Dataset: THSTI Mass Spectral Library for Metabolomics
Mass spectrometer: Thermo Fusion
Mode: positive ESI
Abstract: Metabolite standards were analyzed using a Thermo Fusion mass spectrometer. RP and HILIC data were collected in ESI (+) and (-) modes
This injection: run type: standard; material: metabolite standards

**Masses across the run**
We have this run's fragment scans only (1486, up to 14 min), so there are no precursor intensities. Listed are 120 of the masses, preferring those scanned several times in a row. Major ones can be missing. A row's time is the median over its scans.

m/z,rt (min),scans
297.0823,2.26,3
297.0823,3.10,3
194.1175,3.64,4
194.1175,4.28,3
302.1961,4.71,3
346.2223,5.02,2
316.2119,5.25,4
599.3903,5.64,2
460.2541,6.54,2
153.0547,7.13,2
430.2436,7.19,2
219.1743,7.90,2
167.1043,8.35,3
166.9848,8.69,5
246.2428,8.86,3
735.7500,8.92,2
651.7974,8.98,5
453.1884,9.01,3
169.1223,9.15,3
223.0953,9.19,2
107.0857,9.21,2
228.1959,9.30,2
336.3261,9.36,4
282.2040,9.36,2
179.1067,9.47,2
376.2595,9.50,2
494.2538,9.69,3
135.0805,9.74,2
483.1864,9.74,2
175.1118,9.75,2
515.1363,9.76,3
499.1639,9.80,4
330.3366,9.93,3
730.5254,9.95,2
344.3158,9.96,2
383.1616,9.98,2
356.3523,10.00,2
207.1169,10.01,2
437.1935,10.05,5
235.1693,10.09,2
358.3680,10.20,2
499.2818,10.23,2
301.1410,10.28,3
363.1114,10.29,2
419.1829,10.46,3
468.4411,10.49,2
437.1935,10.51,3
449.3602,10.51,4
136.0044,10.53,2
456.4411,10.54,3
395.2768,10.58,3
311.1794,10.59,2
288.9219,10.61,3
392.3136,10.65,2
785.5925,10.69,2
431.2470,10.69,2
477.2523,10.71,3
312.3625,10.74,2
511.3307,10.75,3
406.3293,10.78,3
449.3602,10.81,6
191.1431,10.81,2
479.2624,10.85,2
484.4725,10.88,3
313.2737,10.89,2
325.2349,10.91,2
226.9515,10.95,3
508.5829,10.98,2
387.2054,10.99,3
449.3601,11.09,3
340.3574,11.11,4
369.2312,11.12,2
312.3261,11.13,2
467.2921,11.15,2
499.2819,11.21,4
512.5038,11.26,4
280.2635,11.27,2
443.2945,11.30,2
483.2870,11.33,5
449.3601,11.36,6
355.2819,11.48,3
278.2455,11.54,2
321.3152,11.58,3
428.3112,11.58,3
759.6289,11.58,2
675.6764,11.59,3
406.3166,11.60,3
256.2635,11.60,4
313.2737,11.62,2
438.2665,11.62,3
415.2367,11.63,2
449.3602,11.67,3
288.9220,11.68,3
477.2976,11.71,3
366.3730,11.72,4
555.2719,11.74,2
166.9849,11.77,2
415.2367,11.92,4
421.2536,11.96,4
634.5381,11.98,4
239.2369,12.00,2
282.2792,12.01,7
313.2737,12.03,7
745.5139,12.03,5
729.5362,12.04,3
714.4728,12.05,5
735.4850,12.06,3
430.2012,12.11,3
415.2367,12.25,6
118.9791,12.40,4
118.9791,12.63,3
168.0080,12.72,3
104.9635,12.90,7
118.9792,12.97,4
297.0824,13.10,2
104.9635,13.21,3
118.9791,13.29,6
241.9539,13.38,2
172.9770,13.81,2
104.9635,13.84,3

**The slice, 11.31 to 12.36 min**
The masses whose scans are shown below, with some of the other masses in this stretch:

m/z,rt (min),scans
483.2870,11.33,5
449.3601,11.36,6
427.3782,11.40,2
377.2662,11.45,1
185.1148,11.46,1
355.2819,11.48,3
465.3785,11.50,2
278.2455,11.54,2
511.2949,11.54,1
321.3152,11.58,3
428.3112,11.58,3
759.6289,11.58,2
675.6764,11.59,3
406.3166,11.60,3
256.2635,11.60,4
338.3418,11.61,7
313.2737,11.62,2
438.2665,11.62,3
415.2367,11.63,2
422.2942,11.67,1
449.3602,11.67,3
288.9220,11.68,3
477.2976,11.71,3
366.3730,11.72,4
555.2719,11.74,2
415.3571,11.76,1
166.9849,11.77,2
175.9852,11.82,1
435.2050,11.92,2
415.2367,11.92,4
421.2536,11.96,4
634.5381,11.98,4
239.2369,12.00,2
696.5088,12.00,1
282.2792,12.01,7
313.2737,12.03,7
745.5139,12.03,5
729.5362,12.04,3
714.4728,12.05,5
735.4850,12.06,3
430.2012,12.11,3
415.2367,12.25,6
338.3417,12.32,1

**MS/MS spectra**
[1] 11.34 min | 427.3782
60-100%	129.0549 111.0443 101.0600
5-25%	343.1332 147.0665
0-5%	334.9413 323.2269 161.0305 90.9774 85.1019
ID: C26H51O4+; most likely C26H50O4 as [M+H]+. No structure assigned. Likely class: Fatty Acyls.
Fragment ions:
  147.0665 C6H11O4+
  129.0549 C6H9O3+
  111.0443 C6H7O2+
  101.0600 C5H9O2+
Ranked candidates for C26H50O4 [M+H]+:
  bis(8-methylnonyl) hexanedioate, CC(C)CCCCCCCOC(=O)CCCCC(=O)OCCCCCCCC(C)C 21%
  didecyl hexanedioate, CCCCCCCCCCOC(=O)CCCCC(=O)OCCCCCCCCCC 8%
  bis(5-methyl-2-propan-2-ylhexyl) hexanedioate, CC(C)CCC(COC(=O)CCCCC(=O)OCC(CCC(C)C)C(C)C)C(C)C 3%
  not listed 68%

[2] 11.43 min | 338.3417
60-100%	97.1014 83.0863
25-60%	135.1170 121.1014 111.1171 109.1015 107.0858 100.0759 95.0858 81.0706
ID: C22H44NO+; most likely C22H43NO as [M+H]+. No structure assigned. Likely class: Fatty Acyls.
Fragment ions:
  135.1170 C10H15+
  121.1014 C9H13+
  111.1171 C8H15+
  109.1015 C8H13+
  107.0858 C8H11+
  100.0759 C5H10NO+
  97.1014 C7H13+
  95.0858 C7H11+
  83.0863 C6H11+
  81.0706 C6H9+

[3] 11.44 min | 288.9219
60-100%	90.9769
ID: Likely inorganic or metal-containing ion.

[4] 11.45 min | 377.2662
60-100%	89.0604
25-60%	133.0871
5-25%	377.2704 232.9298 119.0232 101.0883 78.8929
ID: A weak lead: MG 18:2, C21H38O4, [M+Na]+.

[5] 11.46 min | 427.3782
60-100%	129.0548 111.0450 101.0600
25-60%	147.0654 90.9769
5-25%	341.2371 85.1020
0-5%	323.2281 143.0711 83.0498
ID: C26H51O4+; most likely C26H50O4 as [M+H]+. No structure assigned. Likely class: Fatty Acyls.
Fragment ions:
  147.0654 C6H11O4+
  129.0548 C6H9O3+
  111.0450 C6H7O2+
  101.0600 C5H9O2+
  85.1020 C6H13+
  83.0498 C5H7O+
Ranked candidates for C26H50O4 [M+H]+:
  bis(8-methylnonyl) hexanedioate, CC(C)CCCCCCCOC(=O)CCCCC(=O)OCCCCCCCC(C)C 21%
  didecyl hexanedioate, CCCCCCCCCCOC(=O)CCCCC(=O)OCCCCCCCCCC 8%
  bis(5-methyl-2-propan-2-ylhexyl) hexanedioate, CC(C)CCC(COC(=O)CCCCC(=O)OCC(CCC(C)C)C(C)C)C(C)C 3%
  not listed 68%

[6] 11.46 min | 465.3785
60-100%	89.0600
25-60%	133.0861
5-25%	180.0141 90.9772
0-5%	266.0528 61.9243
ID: Ion formula probably C25H53O7+.
Ranked candidates for C25H52O7 [M+H]+:
  CCCCCCCCCCCCCOCCOCCOCCOCCOCCOCCO 20%
  CCCCCCCOCCOCCOCCOCCOCCOCCOCCCCCC 3%
  not listed 77%

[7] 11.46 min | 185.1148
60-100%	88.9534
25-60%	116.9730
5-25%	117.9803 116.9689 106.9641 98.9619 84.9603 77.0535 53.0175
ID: Likely inorganic or metal-containing ion.

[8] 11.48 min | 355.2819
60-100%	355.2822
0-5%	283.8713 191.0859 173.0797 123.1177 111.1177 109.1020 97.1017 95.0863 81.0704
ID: Small ions: 123.1177 C9H15+, 109.1020 C8H13+, 97.1017 C7H13+, 81.0704 C6H9+.

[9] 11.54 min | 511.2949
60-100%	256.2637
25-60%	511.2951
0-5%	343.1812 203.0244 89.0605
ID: Candidate ion formulas, none certain: C25H43N4O5S+, score 0.15.

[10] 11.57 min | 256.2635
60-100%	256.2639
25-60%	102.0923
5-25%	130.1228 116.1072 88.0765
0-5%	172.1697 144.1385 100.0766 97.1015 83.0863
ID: C16H34NO+; most likely C16H33NO as [M+H]+. No structure assigned. Likely class: Fatty Acyls.
Fragment ions:
  256.2639 C16H34NO+ precursor
  172.1697 C10H22NO+
  144.1385 C8H18NO+
  130.1228 C7H16NO+
  116.1072 C6H14NO+
  102.0923 C5H12NO+
  100.0766 C5H10NO+
  97.1015 C7H13+
  88.0765 C4H10NO+
  83.0863 C6H11+
Ranked candidates for C16H33NO [M+H]+:
  Palmitamide, CCCCCCCCCCCCCCCC(N)=O 10%
  N,N-dimethyltetradecanamide, CCCCCCCCCCCCCC(=O)N(C)C 5%
  N-methylpentadecanamide, CCCCCCCCCCCCCCC(=O)NC 4%
  not listed 81%

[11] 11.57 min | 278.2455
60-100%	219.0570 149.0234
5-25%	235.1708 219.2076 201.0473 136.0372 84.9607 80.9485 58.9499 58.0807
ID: Appears at about the same time as scan 10, and the two masses fit one molecule, C16H33NO, as [M+H]+ there and [M+Na]+ here. That would make the ion C16H33NNaO+.

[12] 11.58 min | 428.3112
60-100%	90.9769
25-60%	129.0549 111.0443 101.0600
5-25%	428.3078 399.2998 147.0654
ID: Small ions: 147.0654 C6H11O4+, 129.0549 C6H9O3+, 111.0443 C6H7O2+, 101.0600 C5H9O2+.

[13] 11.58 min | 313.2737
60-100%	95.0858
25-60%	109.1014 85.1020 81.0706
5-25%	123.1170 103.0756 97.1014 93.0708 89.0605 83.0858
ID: Likely the lipid MG 16:0 (C19H38O4, [M+H-H2O]+).
Fragment ions:
  123.1170 C9H15+
  109.1014 C8H13+
  103.0756 C5H11O2+
  97.1014 C7H13+
  95.0858 C7H11+
  93.0708 C7H9+
  85.1020 C6H13+
  83.0858 C6H11+
  81.0706 C6H9+

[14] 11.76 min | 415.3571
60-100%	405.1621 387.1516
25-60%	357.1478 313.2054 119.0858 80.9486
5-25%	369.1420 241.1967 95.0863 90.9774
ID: Small ions: 119.0858 C9H11+, 95.0863 C7H11+.

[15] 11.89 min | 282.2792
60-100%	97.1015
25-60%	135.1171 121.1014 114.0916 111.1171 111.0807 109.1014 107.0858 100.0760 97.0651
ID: C18H36NO+; most likely C18H35NO as [M+H]+. No structure assigned. Likely class: Fatty Acyls.
Fragment ions:
  135.1171 C10H15+
  121.1014 C9H13+
  114.0916 C6H12NO+
  111.1171 C8H15+
  111.0807 C7H11O+
  109.1014 C8H13+
  107.0858 C8H11+
  100.0760 C5H10NO+
  97.1015 C7H13+
  97.0651 C6H9O+

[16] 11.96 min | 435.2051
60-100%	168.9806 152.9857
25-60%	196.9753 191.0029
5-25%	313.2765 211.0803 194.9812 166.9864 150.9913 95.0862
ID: Small ions: 95.0862 C7H11+.

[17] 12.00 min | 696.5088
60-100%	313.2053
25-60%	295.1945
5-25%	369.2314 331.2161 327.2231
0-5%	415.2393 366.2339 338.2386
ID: Candidate ion formulas, none certain: C36H76NO7P2+, score 0.43.

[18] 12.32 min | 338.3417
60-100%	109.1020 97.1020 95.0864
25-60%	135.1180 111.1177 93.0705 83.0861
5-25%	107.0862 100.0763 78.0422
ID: Small ions: 107.0862 C8H11+, 100.0763 C5H10NO+, 93.0705 C7H9+, 83.0861 C6H11+.

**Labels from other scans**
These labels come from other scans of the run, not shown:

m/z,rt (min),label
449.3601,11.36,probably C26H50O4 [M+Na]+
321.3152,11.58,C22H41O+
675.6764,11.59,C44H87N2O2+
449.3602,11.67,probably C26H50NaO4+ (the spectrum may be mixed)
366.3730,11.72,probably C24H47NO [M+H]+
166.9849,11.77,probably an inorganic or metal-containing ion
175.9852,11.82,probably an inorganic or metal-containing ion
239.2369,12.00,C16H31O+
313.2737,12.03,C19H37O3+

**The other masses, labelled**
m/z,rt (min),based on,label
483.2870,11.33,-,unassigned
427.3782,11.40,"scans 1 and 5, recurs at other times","probably C26H50O4 [M+H]+ (perhaps background, or a peak's tail)"
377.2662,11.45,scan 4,"tentatively MG 18:2, C21H38O4 [M+Na]+"
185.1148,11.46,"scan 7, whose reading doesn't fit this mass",unassigned
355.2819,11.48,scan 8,unassigned
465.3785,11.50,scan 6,tentatively C25H53O7+
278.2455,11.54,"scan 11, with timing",probably [M+Na]+ of the molecule that gives 256.2635 (C16H33NO)
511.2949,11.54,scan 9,unassigned
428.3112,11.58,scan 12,unassigned
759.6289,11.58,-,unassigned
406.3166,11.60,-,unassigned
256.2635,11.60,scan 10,probably C16H33NO [M+H]+
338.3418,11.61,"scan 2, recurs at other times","probably C22H43NO [M+H]+ (perhaps background, or a peak's tail)"
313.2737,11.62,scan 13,"likely MG 16:0, C19H38O4 [M+H-H2O]+"
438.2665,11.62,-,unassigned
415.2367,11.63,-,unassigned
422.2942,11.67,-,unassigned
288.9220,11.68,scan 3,probably an inorganic or metal-containing ion
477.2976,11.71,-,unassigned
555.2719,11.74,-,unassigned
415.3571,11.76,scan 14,unassigned
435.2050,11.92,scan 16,unassigned
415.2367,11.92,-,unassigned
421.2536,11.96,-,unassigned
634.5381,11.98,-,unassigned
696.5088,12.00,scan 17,unassigned
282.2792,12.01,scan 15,probably C18H35NO [M+H]+
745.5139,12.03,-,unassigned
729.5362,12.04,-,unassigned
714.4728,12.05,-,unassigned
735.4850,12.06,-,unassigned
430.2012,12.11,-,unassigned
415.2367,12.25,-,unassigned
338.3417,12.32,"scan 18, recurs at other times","unassigned (perhaps background, or a peak's tail)"

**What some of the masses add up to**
- At 11.60 min, 2 masses probably come from one molecule, C16H33NO: 256.2635 [M+H]+ and 278.2455 [M+Na]+.